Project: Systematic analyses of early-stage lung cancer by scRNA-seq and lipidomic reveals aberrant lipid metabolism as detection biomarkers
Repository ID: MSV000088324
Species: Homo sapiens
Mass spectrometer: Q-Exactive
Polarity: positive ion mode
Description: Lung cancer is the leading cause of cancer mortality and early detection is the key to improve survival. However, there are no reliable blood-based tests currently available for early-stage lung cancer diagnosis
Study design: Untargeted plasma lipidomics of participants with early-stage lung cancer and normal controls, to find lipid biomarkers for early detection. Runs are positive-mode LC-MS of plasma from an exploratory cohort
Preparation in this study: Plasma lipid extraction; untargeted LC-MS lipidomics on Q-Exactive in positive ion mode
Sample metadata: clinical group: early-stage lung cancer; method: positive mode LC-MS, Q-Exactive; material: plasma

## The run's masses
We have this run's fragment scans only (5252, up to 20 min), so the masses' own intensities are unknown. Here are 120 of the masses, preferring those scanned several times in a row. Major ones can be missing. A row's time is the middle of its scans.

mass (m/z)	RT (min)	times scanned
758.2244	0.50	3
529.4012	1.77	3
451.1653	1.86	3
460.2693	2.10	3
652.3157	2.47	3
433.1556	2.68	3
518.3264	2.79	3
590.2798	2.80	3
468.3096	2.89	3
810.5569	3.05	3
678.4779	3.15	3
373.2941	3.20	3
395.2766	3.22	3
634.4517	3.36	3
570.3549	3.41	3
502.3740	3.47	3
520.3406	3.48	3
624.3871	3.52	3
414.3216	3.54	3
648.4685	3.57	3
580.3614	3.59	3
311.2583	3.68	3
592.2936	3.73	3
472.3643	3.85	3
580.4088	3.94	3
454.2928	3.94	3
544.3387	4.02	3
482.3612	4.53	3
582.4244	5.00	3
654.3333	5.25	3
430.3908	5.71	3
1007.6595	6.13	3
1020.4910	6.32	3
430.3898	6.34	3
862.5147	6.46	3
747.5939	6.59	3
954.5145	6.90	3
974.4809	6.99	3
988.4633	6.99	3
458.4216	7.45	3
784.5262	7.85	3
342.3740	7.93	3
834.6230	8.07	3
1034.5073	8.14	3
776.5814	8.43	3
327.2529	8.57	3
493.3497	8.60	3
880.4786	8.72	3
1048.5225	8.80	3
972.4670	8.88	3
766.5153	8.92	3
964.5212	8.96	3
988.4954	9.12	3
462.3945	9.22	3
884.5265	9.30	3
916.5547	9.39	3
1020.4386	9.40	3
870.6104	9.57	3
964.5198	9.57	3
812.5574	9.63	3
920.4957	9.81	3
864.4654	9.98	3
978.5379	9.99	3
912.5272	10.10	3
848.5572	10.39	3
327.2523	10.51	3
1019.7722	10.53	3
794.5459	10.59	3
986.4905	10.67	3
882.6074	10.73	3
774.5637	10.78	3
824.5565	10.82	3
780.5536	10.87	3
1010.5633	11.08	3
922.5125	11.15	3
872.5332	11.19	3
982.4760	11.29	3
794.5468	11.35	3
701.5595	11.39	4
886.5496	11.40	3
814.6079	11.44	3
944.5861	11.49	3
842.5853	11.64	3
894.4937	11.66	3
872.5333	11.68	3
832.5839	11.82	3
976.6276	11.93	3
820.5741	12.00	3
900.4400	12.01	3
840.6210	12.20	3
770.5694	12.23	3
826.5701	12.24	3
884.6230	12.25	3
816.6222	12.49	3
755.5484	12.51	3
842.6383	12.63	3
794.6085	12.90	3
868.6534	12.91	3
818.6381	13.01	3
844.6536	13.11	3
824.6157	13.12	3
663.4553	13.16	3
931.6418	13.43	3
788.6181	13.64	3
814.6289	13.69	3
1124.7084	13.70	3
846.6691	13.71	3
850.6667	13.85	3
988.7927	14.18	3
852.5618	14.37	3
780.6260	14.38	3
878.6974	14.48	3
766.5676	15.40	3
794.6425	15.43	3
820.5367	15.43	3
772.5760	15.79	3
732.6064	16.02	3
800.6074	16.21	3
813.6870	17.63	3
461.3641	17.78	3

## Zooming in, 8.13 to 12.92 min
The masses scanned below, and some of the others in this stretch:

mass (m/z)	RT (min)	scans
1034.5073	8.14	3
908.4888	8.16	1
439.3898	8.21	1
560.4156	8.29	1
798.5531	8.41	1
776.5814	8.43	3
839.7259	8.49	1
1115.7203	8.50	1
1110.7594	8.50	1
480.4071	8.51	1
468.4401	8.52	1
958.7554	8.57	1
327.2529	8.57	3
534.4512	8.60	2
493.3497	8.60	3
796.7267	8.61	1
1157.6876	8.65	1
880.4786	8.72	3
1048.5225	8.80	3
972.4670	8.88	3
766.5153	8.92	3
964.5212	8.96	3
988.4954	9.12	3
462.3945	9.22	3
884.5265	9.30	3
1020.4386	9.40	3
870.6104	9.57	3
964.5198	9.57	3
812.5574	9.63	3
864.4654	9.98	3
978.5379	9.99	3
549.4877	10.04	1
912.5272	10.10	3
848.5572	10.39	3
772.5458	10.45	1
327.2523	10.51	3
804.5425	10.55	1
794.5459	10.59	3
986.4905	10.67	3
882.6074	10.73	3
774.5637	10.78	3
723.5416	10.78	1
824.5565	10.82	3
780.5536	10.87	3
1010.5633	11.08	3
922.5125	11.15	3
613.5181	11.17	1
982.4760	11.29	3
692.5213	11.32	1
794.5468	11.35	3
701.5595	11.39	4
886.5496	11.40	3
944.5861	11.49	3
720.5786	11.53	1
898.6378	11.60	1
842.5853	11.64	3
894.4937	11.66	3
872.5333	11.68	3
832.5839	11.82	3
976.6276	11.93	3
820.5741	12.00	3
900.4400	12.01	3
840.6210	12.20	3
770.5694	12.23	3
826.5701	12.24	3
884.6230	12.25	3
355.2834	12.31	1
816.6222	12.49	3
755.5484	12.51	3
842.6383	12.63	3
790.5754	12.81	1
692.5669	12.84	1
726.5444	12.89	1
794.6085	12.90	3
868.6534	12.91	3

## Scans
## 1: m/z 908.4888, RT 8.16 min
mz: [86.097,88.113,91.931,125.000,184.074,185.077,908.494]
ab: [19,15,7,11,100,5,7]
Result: Low-mass fragments fit 88.113 C5H14N+, 86.097 C5H12N+. No formula scored well. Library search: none.

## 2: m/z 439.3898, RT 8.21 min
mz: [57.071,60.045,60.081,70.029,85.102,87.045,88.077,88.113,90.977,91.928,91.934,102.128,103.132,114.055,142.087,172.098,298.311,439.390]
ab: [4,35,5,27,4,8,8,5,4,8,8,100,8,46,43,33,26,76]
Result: Formula C26H50N2O3 ([M+H]+), rings plus double bonds: 3. No structure assigned.
Peaks:
- 439.390 precursor
- 298.311 C19H40NO+ (loss of C7H11NO2)
- 172.098 C8H14NO3+
- 142.087 C7H12NO2+
- 114.055 C5H8NO2+
- 102.128 C6H16N+
- 88.113 C5H14N+
- 88.077 C4H10NO+
- 87.045 C4H7O2+
- 85.102 C6H13+
- 70.029 C3H4NO+
- 60.081 C3H10N+
- 60.045 C2H6NO+
- 57.071 C4H9+

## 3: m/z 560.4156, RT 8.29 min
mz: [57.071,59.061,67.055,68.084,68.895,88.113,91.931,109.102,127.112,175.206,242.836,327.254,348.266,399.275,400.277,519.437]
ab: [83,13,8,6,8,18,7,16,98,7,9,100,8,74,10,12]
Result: Ion formula probably C30H58NO8+.
Peaks:
- 399.275 C22H39O6+ (loss of C8H19NO2)
- 327.254 C19H35O4+
- 127.112 C8H15O+
- 109.102 C8H13+
- 88.113 C5H14N+
- 67.055 C5H7+
- 57.071 C4H9+
Chance of each structure for C30H54O8 [M+NH4]+:
- bis(octanoyloxymethyl) dodecanedioate, CCCCCCCC(=O)OCOC(=O)CCCCCCCCCCC(=O)OCOC(=O)CCCCCCC (0.13)
- CCCCCCCC(=O)OC(CO)C1OCC(OC(=O)CCCCCCC)C1OC(=O)CCCCCCC (0.06)
- other (0.81)

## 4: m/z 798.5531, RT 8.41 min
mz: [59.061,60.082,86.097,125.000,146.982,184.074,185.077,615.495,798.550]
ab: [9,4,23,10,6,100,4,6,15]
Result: Low-mass fragments fit 86.097 C5H12N+, 59.061 C2H7N2+. No formula scored well. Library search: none.

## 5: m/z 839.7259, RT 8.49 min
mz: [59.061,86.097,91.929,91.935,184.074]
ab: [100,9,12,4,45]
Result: Low-mass fragments fit 86.097 C5H12N+, 59.061 C2H7N2+. No formula scored well. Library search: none.

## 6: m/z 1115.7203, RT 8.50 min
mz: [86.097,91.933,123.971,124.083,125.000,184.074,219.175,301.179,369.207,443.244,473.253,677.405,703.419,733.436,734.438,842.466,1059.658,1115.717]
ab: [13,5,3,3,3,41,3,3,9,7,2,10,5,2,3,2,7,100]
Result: Neutral losses: C4H8 to 1059.658. Low-mass fragments fit 86.097 C5H12N+. No formula scored well. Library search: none.

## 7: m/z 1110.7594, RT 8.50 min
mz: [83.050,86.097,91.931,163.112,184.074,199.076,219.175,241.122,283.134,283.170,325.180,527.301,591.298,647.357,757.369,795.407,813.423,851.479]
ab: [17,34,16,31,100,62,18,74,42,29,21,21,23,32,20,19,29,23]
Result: Low-mass fragments fit 86.097 C5H12N+, 83.050 C5H7O+. No formula scored well. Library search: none.

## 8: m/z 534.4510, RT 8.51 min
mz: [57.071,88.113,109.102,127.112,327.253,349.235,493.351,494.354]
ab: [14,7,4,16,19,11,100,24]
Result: Low-mass fragments fit 88.113 C5H14N+, 57.071 C4H9+. No formula scored well. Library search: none.

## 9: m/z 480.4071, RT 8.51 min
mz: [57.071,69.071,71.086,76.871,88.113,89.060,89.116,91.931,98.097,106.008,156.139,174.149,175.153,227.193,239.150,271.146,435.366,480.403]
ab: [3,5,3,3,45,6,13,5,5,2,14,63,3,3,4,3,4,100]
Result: Low-mass fragments fit 98.097 C6H12N+, 89.060 C4H9O2+, 88.113 C5H14N+, 69.071 C5H9+. Candidate ion formulas, none certain: C29H54NO4+ 0.40. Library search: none.

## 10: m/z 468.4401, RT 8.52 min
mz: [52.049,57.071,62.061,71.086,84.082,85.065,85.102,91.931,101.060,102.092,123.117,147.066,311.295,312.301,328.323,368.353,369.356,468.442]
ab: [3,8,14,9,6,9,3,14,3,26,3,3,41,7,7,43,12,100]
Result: [M+H]+ of C29H57NO3; a weak lead is CCCCCCCCCCCCCCCCCC(=O)OCCN1C(C)(C)CC(O)CC1(C)C or something close to it. Likely class: Fatty Acyls.
Peaks:
- 468.442 precursor
- 368.353 C23H46NO2+ (loss of C6H12O)
- 328.323 C20H42NO2+ (loss of C9H16O)
- 311.295 C20H39O2+ (loss of C9H19NO)
- 123.117 C9H15+
- 102.092 C5H12NO+
- 101.060 C5H9O2+
- 85.102 C6H13+
- 85.065 C5H9O+
- 84.082 C5H10N+
- 71.086 C5H11+
- 62.061 C2H8NO+
- 57.071 C4H9+

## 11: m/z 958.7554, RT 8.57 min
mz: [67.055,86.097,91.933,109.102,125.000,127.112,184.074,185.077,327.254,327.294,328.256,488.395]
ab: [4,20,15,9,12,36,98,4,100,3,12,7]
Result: Low-mass fragments fit 109.102 C8H13+, 86.097 C5H12N+. No formula scored well. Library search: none.

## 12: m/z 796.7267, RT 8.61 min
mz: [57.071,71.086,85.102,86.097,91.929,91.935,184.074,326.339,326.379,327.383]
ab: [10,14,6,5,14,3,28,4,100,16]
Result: Low-mass fragments fit 86.097 C5H12N+, 85.102 C6H13+, 71.086 C5H11+, 57.071 C4H9+. No formula scored well. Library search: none.

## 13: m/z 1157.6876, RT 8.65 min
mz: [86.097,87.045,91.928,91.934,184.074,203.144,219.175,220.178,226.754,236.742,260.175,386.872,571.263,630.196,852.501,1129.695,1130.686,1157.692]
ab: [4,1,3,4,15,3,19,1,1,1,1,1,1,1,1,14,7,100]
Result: Neutral losses: HCN to 1130.686, CO to 1129.695. Low-mass fragments fit 86.097 C5H12N+. No formula scored well. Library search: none.

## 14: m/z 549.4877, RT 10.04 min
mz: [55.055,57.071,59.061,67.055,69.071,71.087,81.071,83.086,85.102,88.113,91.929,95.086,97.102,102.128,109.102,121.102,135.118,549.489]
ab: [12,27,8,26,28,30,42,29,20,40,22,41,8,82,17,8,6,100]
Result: Low-mass fragments fit 135.118 C10H15+, 121.102 C9H13+, 109.102 C8H13+, 102.128 C6H16N+, 97.102 C7H13+, 95.086 C7H11+, 88.113 C5H14N+, 85.102 C6H13+, 83.086 C6H11+, 81.071 C6H9+, 71.087 C5H11+, 69.071 C5H9+, 67.055 C5H7+, 59.061 C2H7N2+, 57.071 C4H9+, 55.055 C4H7+. No formula scored well. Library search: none.

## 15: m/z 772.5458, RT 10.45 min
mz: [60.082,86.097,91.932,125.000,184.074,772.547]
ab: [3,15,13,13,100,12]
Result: Probably PC 34:3;O, C42H78NO9P, as [M+H]+.
Peaks:
- 772.547 precursor
- 125.000 C2H6O4P+
- 86.097 C5H12N+

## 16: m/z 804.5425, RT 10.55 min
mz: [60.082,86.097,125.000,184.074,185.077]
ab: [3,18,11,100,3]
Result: Ion formula probably C44H78NNaO8P+. What was isolated is the M+2 isotope of that ion.

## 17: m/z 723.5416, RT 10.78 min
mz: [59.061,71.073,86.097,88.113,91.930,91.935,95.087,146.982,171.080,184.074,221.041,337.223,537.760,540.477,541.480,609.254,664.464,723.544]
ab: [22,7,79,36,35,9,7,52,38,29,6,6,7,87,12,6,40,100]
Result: Ion C39H77N2NaO6P+, likely [M+Na]+ of C39H77N2O6P; structure open.
Peaks:
- 723.544 precursor
- 540.477 C34H63NNaO2+ (loss of C5H14NO4P)
- 95.087 C7H11+
- 88.113 C5H14N+
- 86.097 C5H12N+
- 59.061 C2H7N2+

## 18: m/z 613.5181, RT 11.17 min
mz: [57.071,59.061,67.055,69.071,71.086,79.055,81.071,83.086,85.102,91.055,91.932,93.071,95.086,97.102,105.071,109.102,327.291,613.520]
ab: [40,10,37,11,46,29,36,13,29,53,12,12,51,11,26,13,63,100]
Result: Ion formula probably C40H69O4+.
Peaks:
- 613.520 precursor
- 327.291 C20H39O3+
- 109.102 C8H13+
- 105.071 C8H9+
- 97.102 C7H13+
- 95.086 C7H11+
- 93.071 C7H9+
- 91.055 C7H7+
- 85.102 C6H13+
- 83.086 C6H11+
- 81.071 C6H9+
- 79.055 C6H7+
- 71.086 C5H11+
- 69.071 C5H9+
- 67.055 C5H7+
- 57.071 C4H9+

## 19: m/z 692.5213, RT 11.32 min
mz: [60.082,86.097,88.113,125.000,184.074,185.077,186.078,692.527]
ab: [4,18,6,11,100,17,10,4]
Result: PC 29:0, C37H74NO8P, [M+H]+; phosphatidylcholine by its class-specific fragments. Only the total of carbons and double bonds is known.
Peaks:
- 692.527 precursor
- 125.000 C2H6O4P+
- 88.113 C5H14N+
- 86.097 C5H12N+

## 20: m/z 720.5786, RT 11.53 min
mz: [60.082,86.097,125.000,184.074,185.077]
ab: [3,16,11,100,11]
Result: Ion formula probably C39H80N2O7P+. What was isolated is the M+1 isotope of that ion.

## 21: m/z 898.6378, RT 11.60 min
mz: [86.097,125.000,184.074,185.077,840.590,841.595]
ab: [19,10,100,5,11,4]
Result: Precursor ion composition C53H89NO8P+; no structure assigned.
Peaks:
- 840.590 C50H83NO7P+ (loss of C3H6O)
- 125.000 C2H6O4P+
- 86.097 C5H12N+

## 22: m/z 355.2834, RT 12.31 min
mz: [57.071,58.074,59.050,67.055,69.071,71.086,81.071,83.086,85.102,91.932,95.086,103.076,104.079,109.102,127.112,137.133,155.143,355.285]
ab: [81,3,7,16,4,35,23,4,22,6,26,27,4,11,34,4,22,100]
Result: Composition C21H39O4+; not identified further. May be an in-source fragment.
Peaks:
- 355.285 precursor
- 155.143 C10H19O+
- 137.133 C10H17+
- 127.112 C8H15O+
- 109.102 C8H13+
- 103.076 C5H11O2+
- 95.086 C7H11+
- 85.102 C6H13+
- 83.086 C6H11+
- 81.071 C6H9+
- 71.086 C5H11+
- 69.071 C5H9+
- 67.055 C5H7+
- 59.050 C3H7O+
- 57.071 C4H9+

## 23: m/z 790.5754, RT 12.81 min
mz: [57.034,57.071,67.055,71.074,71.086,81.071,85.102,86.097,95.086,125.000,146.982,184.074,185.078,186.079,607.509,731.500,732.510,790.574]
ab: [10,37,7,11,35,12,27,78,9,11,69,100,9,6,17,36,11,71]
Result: Composition C44H82NNaO7P+; not identified further. Likely class: Glycerophospholipids.
Peaks:
- 790.574 precursor
- 732.510 C41H74NaO7P+•
- 731.500 C41H73NaO7P+ (loss of C3H9N)
- 146.982 C2H5NaO4P+
- 95.086 C7H11+
- 86.097 C5H12N+
- 85.102 C6H13+
- 81.071 C6H9+
- 71.086 C5H11+
- 67.055 C5H7+
- 57.071 C4H9+
- 57.034 C3H5O+

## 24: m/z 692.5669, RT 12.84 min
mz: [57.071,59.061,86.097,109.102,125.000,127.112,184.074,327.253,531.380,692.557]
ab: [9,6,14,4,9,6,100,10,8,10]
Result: Low-mass fragments fit 86.097 C5H12N+, 59.061 C2H7N2+, 57.071 C4H9+. No formula scored well. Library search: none.

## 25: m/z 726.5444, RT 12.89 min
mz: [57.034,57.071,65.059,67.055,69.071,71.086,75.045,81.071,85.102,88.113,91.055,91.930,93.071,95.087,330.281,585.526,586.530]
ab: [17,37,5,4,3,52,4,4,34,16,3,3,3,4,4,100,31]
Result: Lipid LPE 36:4 (C41H76NO7P, [M+H]+); chains and positions are not fixed.
Peaks:
- 585.526 C39H69O3+ (loss of C2H8NO4P)
- 330.281 C22H36NO+
- 88.113 C5H14N+
- 85.102 C6H13+
- 81.071 C6H9+
- 75.045 C3H7O2+
- 71.086 C5H11+
- 67.055 C5H7+
- 57.071 C4H9+
- 57.034 C3H5O+

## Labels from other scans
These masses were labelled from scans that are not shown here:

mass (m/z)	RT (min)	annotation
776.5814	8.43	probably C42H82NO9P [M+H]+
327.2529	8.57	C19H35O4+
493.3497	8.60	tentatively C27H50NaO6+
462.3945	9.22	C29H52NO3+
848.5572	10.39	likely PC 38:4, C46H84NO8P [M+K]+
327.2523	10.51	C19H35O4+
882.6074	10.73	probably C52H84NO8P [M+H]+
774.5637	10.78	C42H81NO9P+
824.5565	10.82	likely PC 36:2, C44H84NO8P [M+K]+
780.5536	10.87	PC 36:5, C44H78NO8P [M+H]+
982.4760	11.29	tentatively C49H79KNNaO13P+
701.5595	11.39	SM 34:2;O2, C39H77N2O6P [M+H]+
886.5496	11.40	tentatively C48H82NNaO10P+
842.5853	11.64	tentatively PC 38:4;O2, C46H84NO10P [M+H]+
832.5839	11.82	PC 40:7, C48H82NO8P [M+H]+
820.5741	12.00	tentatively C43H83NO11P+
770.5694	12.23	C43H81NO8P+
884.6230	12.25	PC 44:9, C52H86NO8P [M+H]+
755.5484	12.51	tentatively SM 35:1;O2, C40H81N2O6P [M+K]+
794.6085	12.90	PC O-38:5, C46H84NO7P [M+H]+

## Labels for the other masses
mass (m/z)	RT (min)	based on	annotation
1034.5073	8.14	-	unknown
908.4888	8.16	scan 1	unknown
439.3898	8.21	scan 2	probably C26H50N2O3 [M+H]+
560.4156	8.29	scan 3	tentatively C30H58NO8+
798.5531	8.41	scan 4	unknown
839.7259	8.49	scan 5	unknown
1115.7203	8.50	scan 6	unknown
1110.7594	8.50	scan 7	unknown
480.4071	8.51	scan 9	unknown
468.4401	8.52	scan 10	tentatively CCCCCCCCCCCCCCCCCC(=O)OCCN1C(C)(C)CC(O)CC1(C)C or an isomer, C29H57NO3 [M+H]+, usually a lab contaminant
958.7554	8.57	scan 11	unknown
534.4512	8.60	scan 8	unknown
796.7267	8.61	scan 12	unknown
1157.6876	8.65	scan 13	unknown
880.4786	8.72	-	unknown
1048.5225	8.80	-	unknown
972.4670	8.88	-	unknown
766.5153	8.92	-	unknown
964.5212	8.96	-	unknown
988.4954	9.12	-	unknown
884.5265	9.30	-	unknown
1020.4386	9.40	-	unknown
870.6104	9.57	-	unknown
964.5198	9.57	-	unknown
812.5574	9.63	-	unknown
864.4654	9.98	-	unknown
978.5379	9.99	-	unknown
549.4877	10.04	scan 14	unknown
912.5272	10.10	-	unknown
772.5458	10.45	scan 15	likely PC 34:3;O, C42H78NO9P [M+H]+
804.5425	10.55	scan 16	perhaps an isotope peak of C44H78NNaO8P+
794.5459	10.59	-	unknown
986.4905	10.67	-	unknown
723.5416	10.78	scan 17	probably C39H77N2O6P [M+Na]+
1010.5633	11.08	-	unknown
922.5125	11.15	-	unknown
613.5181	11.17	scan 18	tentatively C40H69O4+
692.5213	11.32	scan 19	PC 29:0, C37H74NO8P [M+H]+
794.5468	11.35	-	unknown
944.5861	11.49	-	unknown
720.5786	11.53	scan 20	perhaps an isotope peak of C39H80N2O7P+
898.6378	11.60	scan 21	C53H89NO8P+
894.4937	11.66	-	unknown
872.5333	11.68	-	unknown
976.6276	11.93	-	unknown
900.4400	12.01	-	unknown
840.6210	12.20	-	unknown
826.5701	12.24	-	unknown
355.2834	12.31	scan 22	C21H39O4+
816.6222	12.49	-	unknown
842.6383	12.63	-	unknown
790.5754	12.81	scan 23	C44H82NNaO7P+
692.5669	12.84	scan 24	unknown
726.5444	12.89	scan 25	LPE 36:4, C41H76NO7P [M+H]+
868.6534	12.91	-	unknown